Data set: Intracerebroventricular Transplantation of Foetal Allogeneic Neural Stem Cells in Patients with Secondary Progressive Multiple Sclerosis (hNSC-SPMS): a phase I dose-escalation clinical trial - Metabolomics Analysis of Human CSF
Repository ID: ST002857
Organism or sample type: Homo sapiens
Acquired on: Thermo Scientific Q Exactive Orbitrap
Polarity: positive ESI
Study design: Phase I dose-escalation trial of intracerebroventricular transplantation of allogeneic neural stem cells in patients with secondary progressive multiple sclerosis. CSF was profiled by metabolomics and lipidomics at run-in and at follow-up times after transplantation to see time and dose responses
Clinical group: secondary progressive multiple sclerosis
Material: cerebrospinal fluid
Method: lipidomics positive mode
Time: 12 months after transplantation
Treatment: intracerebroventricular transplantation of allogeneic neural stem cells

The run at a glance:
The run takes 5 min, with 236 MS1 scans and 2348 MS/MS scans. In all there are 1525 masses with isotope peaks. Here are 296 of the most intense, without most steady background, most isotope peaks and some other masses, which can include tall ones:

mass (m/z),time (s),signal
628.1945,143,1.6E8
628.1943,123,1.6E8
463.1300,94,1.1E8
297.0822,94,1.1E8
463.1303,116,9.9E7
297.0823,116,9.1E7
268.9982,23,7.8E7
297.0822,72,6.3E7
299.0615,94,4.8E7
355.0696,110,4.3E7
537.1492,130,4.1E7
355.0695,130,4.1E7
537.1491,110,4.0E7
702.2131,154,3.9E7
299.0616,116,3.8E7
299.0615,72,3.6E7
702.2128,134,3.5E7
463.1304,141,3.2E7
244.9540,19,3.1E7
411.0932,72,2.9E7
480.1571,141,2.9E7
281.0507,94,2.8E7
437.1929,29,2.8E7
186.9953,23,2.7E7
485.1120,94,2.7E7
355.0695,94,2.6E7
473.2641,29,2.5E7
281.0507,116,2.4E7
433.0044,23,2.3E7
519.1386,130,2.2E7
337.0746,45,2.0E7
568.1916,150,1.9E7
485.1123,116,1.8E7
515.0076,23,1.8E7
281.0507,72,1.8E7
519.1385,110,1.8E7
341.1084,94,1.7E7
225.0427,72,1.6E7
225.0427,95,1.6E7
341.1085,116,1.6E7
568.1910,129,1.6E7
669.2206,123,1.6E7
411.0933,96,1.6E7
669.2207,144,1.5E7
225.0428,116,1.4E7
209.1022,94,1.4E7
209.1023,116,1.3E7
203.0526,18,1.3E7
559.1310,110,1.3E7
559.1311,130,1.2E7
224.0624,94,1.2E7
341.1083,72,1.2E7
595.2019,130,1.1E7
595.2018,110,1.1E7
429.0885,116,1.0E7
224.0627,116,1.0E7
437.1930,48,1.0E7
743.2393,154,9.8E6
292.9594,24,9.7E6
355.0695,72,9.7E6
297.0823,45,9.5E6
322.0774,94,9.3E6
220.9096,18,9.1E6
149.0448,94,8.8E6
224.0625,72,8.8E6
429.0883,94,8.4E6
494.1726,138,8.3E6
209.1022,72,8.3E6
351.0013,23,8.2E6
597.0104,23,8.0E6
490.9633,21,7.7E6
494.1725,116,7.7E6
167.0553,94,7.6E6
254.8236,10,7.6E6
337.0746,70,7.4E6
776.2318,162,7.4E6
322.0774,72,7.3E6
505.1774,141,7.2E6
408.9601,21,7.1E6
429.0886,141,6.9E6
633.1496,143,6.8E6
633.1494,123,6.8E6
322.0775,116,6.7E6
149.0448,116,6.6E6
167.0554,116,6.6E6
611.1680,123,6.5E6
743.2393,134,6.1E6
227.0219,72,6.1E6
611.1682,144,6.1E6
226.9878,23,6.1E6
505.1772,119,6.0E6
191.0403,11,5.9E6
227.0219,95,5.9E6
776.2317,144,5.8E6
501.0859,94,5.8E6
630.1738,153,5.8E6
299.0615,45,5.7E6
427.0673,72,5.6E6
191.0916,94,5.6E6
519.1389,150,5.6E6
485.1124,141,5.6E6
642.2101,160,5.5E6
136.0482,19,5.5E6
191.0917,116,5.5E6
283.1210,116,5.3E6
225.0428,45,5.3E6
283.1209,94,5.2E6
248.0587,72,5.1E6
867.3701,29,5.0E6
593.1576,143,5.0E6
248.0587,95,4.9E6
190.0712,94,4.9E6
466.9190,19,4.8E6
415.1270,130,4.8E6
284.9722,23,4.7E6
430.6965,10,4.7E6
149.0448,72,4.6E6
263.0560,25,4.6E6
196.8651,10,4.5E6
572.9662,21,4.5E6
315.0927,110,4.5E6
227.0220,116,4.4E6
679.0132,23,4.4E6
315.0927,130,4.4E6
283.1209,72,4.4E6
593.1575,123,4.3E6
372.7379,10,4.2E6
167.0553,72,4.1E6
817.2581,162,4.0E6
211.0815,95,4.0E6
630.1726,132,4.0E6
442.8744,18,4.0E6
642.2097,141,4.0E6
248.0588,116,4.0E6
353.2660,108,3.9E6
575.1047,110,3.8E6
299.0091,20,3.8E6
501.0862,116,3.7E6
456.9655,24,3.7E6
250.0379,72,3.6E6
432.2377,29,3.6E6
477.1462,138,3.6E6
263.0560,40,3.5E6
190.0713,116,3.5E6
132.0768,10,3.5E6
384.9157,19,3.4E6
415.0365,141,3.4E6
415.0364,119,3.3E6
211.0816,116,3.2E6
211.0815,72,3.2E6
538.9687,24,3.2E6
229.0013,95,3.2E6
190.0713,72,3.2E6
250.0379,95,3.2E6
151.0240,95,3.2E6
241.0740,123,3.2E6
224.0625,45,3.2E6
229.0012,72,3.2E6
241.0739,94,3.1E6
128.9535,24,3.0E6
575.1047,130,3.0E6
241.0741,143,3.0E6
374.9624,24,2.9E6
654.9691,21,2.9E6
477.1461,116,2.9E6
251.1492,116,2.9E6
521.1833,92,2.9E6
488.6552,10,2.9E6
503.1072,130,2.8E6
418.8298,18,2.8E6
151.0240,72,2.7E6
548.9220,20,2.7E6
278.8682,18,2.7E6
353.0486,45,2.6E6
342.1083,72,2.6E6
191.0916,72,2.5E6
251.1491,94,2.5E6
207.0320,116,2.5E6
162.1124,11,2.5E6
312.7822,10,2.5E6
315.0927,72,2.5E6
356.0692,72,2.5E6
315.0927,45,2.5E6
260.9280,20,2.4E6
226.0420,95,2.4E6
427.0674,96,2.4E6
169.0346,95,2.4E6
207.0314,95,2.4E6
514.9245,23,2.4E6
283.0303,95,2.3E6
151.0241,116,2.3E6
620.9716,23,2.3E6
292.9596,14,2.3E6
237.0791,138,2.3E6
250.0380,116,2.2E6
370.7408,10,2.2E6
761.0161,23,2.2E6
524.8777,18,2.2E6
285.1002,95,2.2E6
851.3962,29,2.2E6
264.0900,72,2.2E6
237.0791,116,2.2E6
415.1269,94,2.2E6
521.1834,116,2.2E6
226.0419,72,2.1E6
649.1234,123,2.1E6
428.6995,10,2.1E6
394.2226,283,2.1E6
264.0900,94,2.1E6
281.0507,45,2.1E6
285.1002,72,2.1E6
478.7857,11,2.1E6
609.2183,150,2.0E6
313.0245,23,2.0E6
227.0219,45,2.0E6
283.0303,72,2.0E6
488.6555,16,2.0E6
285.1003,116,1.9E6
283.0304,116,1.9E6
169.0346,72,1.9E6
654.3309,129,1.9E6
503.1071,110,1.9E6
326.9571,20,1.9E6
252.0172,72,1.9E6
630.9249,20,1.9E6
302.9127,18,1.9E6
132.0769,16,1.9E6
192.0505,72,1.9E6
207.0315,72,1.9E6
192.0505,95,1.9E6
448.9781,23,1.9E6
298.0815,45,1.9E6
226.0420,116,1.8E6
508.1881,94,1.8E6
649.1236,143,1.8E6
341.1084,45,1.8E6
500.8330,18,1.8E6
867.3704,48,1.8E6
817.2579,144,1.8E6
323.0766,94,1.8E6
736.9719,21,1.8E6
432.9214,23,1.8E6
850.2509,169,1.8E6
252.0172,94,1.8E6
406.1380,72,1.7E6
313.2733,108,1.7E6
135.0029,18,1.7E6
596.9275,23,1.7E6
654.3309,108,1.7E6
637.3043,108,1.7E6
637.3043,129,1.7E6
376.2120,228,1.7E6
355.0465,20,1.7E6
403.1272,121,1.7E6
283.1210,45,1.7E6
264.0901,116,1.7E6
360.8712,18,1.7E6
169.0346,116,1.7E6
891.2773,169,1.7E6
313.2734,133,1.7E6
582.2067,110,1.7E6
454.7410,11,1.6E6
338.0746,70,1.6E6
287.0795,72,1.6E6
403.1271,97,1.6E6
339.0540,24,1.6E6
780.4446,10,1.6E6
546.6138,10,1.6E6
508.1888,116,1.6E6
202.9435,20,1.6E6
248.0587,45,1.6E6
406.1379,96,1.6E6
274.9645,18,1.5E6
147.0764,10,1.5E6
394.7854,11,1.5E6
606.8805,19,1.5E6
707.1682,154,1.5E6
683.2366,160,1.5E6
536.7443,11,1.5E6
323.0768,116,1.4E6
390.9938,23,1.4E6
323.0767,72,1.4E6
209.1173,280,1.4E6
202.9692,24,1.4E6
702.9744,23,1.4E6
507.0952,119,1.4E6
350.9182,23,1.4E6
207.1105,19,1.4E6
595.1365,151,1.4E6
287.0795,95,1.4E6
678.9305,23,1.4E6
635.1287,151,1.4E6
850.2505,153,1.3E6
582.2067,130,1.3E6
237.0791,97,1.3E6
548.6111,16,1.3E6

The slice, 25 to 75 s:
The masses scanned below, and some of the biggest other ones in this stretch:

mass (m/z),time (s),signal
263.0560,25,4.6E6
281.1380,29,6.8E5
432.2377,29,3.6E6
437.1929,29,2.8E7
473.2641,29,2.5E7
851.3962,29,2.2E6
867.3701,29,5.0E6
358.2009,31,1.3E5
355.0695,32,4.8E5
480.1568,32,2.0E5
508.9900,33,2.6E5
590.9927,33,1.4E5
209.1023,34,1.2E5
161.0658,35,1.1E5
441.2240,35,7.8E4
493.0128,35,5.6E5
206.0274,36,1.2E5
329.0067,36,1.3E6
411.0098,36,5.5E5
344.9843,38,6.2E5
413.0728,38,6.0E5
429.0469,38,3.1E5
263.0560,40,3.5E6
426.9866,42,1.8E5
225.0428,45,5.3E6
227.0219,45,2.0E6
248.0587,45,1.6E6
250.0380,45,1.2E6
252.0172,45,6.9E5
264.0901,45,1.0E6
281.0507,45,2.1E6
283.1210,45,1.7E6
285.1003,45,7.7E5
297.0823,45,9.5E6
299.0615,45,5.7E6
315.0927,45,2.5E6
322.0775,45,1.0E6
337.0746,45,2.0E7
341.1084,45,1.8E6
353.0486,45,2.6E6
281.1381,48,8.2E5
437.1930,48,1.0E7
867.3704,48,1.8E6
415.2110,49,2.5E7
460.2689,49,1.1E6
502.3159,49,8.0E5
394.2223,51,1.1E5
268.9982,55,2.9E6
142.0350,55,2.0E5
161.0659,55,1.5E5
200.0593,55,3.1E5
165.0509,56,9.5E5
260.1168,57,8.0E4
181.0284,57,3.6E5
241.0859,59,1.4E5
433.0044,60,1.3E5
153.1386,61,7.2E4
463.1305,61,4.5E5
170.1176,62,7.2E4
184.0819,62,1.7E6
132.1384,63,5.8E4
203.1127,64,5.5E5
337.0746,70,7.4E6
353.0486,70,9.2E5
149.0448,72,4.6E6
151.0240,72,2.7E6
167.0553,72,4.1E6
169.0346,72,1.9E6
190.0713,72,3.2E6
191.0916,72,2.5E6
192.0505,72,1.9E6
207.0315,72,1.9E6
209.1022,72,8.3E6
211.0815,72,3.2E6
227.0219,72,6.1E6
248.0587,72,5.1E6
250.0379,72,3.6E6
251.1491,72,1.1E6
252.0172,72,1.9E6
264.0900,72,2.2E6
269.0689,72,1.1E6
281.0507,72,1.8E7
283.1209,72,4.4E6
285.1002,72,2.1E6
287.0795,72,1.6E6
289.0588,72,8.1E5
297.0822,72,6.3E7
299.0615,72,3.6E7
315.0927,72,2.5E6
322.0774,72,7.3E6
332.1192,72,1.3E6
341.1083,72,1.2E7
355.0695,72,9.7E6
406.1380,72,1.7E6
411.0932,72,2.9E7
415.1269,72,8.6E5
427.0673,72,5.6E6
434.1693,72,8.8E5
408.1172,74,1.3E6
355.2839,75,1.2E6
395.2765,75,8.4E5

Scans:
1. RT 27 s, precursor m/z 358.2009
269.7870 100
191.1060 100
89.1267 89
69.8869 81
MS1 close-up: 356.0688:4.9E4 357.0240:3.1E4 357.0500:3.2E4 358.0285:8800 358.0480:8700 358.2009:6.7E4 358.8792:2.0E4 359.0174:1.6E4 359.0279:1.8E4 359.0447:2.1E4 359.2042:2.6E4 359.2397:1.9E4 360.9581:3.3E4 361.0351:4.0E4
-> Tentative composition C21H28NO4+. Some main peaks are unassigned, so the spectrum may be mixed.

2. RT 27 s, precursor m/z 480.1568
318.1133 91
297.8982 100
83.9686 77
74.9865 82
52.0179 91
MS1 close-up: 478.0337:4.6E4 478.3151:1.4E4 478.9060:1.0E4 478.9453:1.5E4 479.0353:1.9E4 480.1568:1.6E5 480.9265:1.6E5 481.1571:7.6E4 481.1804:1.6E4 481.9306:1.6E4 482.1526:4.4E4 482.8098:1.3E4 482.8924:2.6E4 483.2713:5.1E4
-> Tentative composition C23H25F3N3O3S+. Another ion of the same compound would help confirm this.
Annotated peaks: 52.0179: C3H2N+

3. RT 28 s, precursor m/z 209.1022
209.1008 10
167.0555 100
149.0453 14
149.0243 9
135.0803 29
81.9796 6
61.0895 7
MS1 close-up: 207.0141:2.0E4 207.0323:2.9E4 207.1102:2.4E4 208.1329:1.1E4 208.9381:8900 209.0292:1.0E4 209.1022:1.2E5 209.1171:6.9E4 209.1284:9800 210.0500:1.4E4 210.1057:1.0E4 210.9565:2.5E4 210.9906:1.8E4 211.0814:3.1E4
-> Tentative composition C8H17O6+.
Chance of each structure for C8H16O6 [M+H]+: propan-2-yl (2S,3R,4R)-2,3,4,5-tetrahydroxypentanoate, CC(C)OC(=O)C(O)C(O)C(O)CO: 0.19 | not listed: 0.81
Annotated peaks: 209.1008: C8H17O6+ (precursor) | 167.0555: C5H11O6+ | 149.0453: C5H9O5+

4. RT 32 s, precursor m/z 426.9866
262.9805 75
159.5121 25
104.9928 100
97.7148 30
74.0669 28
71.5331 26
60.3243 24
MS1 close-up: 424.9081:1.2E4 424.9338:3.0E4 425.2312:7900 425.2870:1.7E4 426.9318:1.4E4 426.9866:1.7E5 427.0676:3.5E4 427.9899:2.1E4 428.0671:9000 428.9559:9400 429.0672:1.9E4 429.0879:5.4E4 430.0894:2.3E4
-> Reads as inorganic or metal-containing ion. This scan alone may not settle the call.

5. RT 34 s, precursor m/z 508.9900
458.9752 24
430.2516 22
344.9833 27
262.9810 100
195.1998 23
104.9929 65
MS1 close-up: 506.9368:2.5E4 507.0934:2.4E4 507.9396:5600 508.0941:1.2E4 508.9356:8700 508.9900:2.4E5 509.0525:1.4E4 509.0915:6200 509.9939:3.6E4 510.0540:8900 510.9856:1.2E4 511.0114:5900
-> Reads as inorganic or metal-containing ion.

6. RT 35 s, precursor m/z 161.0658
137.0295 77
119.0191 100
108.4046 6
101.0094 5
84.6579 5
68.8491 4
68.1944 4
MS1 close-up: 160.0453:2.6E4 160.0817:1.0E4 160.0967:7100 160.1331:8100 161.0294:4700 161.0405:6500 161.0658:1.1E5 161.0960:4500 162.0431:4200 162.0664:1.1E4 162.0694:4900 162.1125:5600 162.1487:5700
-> Likely magnesium adduct ion: MgC5H13O4+.

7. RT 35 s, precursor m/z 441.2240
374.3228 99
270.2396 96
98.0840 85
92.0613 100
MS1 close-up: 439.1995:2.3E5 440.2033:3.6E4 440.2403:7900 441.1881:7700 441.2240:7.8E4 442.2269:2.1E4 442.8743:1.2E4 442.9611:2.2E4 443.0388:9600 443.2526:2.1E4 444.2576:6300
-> Tentative composition C24H34NaO6+. This scan alone may not settle the call. Some main peaks are unassigned, so the spectrum may be mixed.

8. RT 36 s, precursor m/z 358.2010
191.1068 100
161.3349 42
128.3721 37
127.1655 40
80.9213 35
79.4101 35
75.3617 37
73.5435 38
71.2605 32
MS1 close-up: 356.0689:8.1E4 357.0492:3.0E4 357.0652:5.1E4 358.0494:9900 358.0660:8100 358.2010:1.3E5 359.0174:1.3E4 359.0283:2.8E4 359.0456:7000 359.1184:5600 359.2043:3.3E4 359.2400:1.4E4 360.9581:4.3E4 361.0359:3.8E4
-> Ion formula C21H28NO4+; adduct and structure open. Some main peaks are unassigned, so the spectrum may be mixed.

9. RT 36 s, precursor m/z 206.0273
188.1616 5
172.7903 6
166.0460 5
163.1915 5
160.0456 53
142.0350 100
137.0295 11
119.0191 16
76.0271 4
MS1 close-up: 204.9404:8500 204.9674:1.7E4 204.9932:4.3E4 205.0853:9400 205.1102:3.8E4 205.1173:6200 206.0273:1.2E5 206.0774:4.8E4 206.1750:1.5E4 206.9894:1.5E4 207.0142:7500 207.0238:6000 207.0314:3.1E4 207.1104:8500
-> Likely magnesium adduct ion: MgC5H10O7+.

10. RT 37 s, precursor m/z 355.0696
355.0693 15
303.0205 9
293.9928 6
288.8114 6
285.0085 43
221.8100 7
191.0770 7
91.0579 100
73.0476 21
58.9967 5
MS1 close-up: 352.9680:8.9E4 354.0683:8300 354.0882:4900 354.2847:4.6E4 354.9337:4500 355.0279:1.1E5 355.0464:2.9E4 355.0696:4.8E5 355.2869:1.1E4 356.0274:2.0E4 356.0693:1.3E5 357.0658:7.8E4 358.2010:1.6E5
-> Reads as siloxane background ion.

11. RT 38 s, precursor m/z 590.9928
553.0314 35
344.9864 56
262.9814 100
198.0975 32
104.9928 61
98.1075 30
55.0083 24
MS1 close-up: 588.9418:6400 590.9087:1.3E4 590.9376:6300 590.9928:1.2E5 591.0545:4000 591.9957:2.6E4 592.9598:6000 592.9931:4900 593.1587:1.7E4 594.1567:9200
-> Reads as inorganic or metal-containing ion. This scan alone may not settle the call.

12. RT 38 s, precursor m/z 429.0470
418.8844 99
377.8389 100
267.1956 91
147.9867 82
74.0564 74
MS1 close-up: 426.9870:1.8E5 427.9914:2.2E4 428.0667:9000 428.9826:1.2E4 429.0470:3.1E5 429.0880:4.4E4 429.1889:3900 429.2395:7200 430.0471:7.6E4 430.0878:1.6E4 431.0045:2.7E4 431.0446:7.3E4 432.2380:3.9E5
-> Reads as inorganic or metal-containing ion.

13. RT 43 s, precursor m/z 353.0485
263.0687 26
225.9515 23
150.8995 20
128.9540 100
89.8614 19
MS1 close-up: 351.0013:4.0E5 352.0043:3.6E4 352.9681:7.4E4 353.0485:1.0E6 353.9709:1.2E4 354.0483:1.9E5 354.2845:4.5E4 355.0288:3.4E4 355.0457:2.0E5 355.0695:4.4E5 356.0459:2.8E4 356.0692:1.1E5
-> Reads as inorganic or metal-containing ion.

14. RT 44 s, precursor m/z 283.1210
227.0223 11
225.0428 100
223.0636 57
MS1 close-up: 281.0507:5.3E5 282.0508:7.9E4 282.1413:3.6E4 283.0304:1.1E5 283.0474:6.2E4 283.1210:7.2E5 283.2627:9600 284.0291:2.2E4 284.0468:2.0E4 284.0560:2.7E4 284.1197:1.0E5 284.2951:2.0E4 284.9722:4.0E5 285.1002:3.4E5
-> Reads as siloxane background ion.

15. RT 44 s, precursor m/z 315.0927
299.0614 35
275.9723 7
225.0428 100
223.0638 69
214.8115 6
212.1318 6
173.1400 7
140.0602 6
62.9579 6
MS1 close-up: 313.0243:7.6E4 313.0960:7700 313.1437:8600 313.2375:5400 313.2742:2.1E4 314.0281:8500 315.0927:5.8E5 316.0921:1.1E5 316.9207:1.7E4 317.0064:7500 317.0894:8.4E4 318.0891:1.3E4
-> Reads as siloxane background ion.

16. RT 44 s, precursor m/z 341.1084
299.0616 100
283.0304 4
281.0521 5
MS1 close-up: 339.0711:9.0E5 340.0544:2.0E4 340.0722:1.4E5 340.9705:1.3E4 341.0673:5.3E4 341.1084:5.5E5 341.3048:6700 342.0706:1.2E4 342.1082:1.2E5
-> Reads as siloxane background ion.

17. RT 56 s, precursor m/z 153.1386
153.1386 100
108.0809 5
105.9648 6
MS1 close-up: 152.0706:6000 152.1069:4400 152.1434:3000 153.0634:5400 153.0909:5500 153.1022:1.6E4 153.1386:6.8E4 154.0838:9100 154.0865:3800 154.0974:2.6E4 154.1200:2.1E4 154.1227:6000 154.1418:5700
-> Ion formula C9H17N2+; adduct and structure open. This scan alone may not settle the call.

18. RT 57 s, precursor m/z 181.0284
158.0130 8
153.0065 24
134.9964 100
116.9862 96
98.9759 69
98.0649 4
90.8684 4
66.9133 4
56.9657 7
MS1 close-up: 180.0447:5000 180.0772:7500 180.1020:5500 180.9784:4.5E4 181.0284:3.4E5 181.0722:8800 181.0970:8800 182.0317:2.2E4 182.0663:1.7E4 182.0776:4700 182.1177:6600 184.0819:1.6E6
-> Likely calcium adduct ion: CaC9H10Na+.

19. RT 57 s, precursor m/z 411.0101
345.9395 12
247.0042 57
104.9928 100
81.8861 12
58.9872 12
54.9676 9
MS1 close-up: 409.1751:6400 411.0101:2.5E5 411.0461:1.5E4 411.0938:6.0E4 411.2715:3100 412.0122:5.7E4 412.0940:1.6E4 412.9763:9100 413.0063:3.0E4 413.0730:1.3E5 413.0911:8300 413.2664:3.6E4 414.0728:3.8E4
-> Ranked ion formulas (unconfirmed): C10H13N4O10P2+, score 0.28.

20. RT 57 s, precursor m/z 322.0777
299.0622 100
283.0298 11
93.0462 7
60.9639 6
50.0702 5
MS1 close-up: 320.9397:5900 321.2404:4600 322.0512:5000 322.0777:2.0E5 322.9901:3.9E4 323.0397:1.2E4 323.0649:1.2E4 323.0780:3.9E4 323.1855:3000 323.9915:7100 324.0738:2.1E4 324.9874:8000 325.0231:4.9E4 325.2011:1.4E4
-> Reads as siloxane background ion. This scan alone may not settle the call.

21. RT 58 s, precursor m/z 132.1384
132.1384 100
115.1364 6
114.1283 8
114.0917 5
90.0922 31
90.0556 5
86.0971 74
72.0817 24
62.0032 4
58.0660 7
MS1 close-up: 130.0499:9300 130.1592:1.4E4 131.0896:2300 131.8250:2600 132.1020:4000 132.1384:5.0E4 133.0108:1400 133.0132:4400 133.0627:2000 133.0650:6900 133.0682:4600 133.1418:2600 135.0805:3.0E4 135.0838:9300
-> Likely formula C7H17NO ([M+H]+, ion C7H18NO+). Likely class: Organonitrogen compounds.
Chance of each structure for C7H17NO [M+H]+: N-methyl-N-propylpropan-1-amine oxide, CCC[N+](C)([O-])CCC (in silico): 0.13 | not listed: 0.87
Annotated peaks: 132.1384: C7H18NO+ (precursor) | 114.1283: C7H16N+ | 90.0922: C4H12NO+ | 86.0971: C5H12N+ | 72.0817: C4H10N+ | 58.0660: C3H8N+

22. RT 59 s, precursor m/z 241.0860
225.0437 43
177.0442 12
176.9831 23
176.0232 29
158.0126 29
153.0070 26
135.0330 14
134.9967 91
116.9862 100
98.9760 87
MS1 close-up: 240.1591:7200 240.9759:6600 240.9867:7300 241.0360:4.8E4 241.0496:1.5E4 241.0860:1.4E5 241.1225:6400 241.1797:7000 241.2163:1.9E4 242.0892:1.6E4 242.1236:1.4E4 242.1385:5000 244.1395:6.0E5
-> Likely calcium adduct ion: CaC9H17N2O3+.

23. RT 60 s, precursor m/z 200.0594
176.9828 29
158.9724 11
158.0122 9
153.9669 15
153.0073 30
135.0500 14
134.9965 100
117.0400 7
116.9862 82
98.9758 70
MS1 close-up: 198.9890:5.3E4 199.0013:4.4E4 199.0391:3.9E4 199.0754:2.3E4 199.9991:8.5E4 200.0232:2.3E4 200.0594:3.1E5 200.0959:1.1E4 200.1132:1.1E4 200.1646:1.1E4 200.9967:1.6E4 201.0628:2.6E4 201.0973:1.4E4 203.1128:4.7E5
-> Likely calcium adduct ion: CaC8H13N2Na+.

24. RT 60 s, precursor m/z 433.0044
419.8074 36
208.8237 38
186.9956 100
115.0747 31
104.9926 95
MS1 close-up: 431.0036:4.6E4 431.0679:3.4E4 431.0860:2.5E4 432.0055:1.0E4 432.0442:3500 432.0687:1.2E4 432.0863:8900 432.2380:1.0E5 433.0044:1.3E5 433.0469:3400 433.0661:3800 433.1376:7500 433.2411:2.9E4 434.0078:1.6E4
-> Likely salt cluster ion: C10H15O10Na6+. This scan alone may not settle the call.

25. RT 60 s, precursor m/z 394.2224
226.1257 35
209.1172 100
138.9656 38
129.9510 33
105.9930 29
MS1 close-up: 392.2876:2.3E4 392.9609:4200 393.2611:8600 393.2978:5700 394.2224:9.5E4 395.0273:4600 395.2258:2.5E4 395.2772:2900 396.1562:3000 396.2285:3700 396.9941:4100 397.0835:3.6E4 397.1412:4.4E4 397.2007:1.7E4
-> Tentative composition C21H32NO6+.
Annotated peaks: 209.1172: C12H17O3+

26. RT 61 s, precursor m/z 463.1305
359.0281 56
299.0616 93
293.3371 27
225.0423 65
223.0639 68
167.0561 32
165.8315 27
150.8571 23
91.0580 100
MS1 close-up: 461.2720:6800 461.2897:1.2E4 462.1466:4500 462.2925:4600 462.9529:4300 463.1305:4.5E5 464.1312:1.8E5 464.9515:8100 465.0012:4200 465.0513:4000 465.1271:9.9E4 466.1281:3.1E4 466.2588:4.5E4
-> Reads as siloxane background ion.

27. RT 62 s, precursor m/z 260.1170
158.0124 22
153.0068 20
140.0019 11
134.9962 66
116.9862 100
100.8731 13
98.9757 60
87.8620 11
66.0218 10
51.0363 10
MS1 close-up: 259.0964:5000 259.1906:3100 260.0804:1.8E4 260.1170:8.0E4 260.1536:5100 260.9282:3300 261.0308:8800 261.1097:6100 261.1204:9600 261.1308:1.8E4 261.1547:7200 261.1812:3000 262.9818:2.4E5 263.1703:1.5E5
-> Likely calcium adduct ion: CaC10H22NO4+.

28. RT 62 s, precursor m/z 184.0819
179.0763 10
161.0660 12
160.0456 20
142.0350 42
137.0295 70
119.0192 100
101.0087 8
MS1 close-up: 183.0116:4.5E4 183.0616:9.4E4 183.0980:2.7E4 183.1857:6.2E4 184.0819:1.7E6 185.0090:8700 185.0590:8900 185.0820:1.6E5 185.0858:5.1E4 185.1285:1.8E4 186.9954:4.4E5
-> Likely magnesium adduct ion: MgC7H14NO3+.

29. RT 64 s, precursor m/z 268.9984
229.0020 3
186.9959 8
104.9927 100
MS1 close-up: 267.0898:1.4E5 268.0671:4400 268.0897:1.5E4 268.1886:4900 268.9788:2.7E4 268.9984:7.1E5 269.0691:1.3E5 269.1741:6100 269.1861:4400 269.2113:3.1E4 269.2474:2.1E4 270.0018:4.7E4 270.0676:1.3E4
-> Likely salt cluster ion: C6H9O6Na4+. This scan alone may not settle the call.

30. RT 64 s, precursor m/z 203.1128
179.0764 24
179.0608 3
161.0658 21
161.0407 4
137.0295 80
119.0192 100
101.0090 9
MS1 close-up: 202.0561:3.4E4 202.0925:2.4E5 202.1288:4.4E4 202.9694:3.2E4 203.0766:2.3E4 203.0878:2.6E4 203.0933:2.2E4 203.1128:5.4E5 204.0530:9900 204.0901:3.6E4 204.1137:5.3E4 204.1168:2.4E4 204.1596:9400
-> Likely magnesium adduct ion: MgC8H19O4+.

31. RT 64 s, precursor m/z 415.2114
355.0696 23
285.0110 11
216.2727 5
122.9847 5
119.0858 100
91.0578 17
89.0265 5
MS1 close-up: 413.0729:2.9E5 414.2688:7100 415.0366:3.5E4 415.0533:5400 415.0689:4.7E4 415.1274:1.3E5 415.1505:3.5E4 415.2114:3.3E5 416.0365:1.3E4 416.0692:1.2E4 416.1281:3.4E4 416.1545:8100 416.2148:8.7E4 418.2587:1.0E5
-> Tentatively Schizandrin, COc1cc2c(c(OC)c1OC)-c1c(cc(OC)c(OC)c1OC)CC(C)(O)C(C)C2 (C24H32O7, [M+H-H2O]+).
Chance of each structure for C24H32O7 [M+H-H2O]+: Schizandrin, COc1cc2c(c(OC)c1OC)-c1c(cc(OC)c(OC)c1OC)CC(C)(O)C(C)C2: 0.53 | not listed: 0.47
Annotated peaks: 119.0858: C9H11+

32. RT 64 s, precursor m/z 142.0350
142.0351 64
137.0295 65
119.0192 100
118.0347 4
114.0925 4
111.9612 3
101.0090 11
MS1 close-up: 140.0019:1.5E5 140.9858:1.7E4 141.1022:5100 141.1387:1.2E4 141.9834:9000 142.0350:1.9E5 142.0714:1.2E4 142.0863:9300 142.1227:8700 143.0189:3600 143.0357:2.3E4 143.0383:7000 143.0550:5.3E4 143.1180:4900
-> Likely magnesium adduct ion: MgC4H8NO3+.

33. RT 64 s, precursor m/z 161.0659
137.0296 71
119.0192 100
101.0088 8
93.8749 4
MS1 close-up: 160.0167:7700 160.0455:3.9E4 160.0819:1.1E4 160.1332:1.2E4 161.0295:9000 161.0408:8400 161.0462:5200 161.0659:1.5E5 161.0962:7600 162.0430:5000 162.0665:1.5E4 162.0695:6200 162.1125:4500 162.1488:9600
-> Likely magnesium adduct ion: MgC5H13O4+.

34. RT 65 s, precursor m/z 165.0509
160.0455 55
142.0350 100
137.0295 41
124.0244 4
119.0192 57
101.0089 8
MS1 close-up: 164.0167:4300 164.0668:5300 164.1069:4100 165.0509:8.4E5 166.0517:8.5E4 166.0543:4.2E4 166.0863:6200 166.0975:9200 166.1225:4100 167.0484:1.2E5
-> Likely magnesium adduct ion: MgC6H9N2O2+.

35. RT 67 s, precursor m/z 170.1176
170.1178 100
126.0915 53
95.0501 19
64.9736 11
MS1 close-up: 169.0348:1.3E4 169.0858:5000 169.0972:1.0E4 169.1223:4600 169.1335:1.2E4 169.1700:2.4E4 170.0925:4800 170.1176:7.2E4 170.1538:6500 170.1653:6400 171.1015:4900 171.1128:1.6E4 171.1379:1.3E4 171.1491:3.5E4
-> Tentative composition C9H16NO2+.
Annotated peaks: 170.1178: C9H16NO2+ (precursor) | 126.0915: C7H12NO+ | 95.0501: C6H7O+

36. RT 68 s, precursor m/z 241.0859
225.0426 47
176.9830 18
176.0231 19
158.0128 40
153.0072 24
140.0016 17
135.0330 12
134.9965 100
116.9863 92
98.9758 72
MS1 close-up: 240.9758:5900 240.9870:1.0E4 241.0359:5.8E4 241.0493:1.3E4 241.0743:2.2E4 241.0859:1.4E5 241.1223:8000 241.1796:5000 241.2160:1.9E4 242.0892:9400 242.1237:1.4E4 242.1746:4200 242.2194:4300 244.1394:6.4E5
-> Likely calcium adduct ion: CaC9H17N2O3+. The spectrum may be mixed.

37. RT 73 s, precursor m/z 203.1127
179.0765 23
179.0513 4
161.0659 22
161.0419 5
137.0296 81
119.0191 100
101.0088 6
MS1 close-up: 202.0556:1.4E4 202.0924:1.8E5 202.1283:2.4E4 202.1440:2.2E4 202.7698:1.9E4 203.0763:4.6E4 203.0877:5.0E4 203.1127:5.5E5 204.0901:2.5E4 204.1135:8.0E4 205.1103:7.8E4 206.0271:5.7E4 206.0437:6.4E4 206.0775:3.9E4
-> Likely magnesium adduct ion: MgC8H19O4+.

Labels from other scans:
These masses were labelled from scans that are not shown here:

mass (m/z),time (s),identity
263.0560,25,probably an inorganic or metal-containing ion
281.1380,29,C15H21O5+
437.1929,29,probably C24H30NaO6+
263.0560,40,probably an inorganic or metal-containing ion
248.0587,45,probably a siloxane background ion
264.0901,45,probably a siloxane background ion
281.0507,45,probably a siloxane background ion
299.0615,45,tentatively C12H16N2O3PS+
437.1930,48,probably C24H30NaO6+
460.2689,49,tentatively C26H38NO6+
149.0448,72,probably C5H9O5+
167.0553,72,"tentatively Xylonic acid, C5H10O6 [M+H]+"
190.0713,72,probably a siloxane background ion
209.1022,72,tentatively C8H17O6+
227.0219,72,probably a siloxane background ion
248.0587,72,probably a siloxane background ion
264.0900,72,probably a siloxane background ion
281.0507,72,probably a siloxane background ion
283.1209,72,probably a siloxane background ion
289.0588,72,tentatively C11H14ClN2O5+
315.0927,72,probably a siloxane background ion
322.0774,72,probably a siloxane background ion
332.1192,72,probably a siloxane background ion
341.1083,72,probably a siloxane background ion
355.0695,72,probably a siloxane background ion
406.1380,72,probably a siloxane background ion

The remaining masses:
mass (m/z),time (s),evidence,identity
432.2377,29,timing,probably [M+NH4]+ of the molecule that gives 437.1929 (C24H30O6)
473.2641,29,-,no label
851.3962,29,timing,probably [2M+Na]+ of the molecule that gives 437.1929 (C24H30O6)
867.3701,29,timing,probably [2M+K]+ of the molecule that gives 437.1929 (C24H30O6)
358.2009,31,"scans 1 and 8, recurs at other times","tentatively C21H28NO4+ (the spectrum may be mixed) (perhaps background, or a peak's tail)"
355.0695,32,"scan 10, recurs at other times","probably a siloxane background ion (perhaps background, or a peak's tail)"
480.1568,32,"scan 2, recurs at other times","tentatively C23H25F3N3O3S+ (perhaps background, or a peak's tail)"
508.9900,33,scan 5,probably an inorganic or metal-containing ion
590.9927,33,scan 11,probably an inorganic or metal-containing ion
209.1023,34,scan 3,tentatively C8H17O6+
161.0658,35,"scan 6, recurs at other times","probably a magnesium adduct ion (perhaps background, or a peak's tail)"
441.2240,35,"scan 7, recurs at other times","tentatively C24H34NaO6+ (the spectrum may be mixed) (perhaps background, or a peak's tail)"
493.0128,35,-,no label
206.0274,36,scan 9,probably a magnesium adduct ion
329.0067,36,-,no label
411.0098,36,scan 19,no label
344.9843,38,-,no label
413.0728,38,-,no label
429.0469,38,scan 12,probably an inorganic or metal-containing ion
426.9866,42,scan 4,probably an inorganic or metal-containing ion
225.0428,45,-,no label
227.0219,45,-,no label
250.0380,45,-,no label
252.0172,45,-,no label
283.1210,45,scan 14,probably a siloxane background ion
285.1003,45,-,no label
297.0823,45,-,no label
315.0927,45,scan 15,probably a siloxane background ion
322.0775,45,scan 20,probably a siloxane background ion
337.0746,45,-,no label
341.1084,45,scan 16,probably a siloxane background ion
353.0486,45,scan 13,probably an inorganic or metal-containing ion
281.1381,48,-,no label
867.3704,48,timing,probably [2M+K]+ of the molecule that gives 437.1930 (C24H30O6)
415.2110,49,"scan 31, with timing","tentatively Schizandrin, C24H32O7 [M+H-H2O]+, though it may just be [M+H]+ of the molecule that gives 437.1930 (C24H30O6)"
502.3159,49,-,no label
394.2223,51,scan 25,tentatively C21H32NO6+
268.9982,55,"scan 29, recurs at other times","probably a salt cluster ion (perhaps background, or a peak's tail)"
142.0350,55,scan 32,probably a magnesium adduct ion
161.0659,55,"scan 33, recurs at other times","probably a magnesium adduct ion (perhaps background, or a peak's tail)"
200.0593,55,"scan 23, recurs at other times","probably a calcium adduct ion (perhaps background, or a peak's tail)"
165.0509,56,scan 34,probably a magnesium adduct ion
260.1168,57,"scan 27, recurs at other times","probably a calcium adduct ion (perhaps background, or a peak's tail)"
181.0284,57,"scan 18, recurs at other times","probably a calcium adduct ion (perhaps background, or a peak's tail)"
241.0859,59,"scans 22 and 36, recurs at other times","probably a calcium adduct ion (perhaps background, or a peak's tail)"
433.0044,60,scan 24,probably a salt cluster ion
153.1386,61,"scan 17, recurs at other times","probably C9H17N2+ (perhaps background, or a peak's tail)"
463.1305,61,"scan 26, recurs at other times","probably a siloxane background ion (perhaps background, or a peak's tail)"
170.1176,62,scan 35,tentatively C9H16NO2+
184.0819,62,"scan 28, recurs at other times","probably a magnesium adduct ion (perhaps background, or a peak's tail)"
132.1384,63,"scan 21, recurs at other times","probably C7H17NO [M+H]+ (perhaps background, or a peak's tail)"
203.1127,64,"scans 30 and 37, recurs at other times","probably a magnesium adduct ion (perhaps background, or a peak's tail)"
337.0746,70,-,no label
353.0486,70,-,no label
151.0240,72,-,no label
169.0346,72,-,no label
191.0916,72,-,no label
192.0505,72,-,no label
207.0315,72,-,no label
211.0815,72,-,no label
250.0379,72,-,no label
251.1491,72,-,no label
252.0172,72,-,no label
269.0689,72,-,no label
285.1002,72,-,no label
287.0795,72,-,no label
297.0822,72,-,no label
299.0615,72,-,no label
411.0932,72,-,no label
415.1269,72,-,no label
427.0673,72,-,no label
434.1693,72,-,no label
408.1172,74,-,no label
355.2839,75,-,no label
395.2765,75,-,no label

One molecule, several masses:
- At 29 s, 4 masses probably come from one molecule, C24H30O6: 437.1929 [M+Na]+, 432.2377 [M+NH4]+, 851.3962 [2M+Na]+ and 867.3701 [2M+K]+.
- At 48 s, 2 masses probably come from one molecule, C24H30O6: 437.1930 [M+Na]+ and 867.3704 [2M+K]+.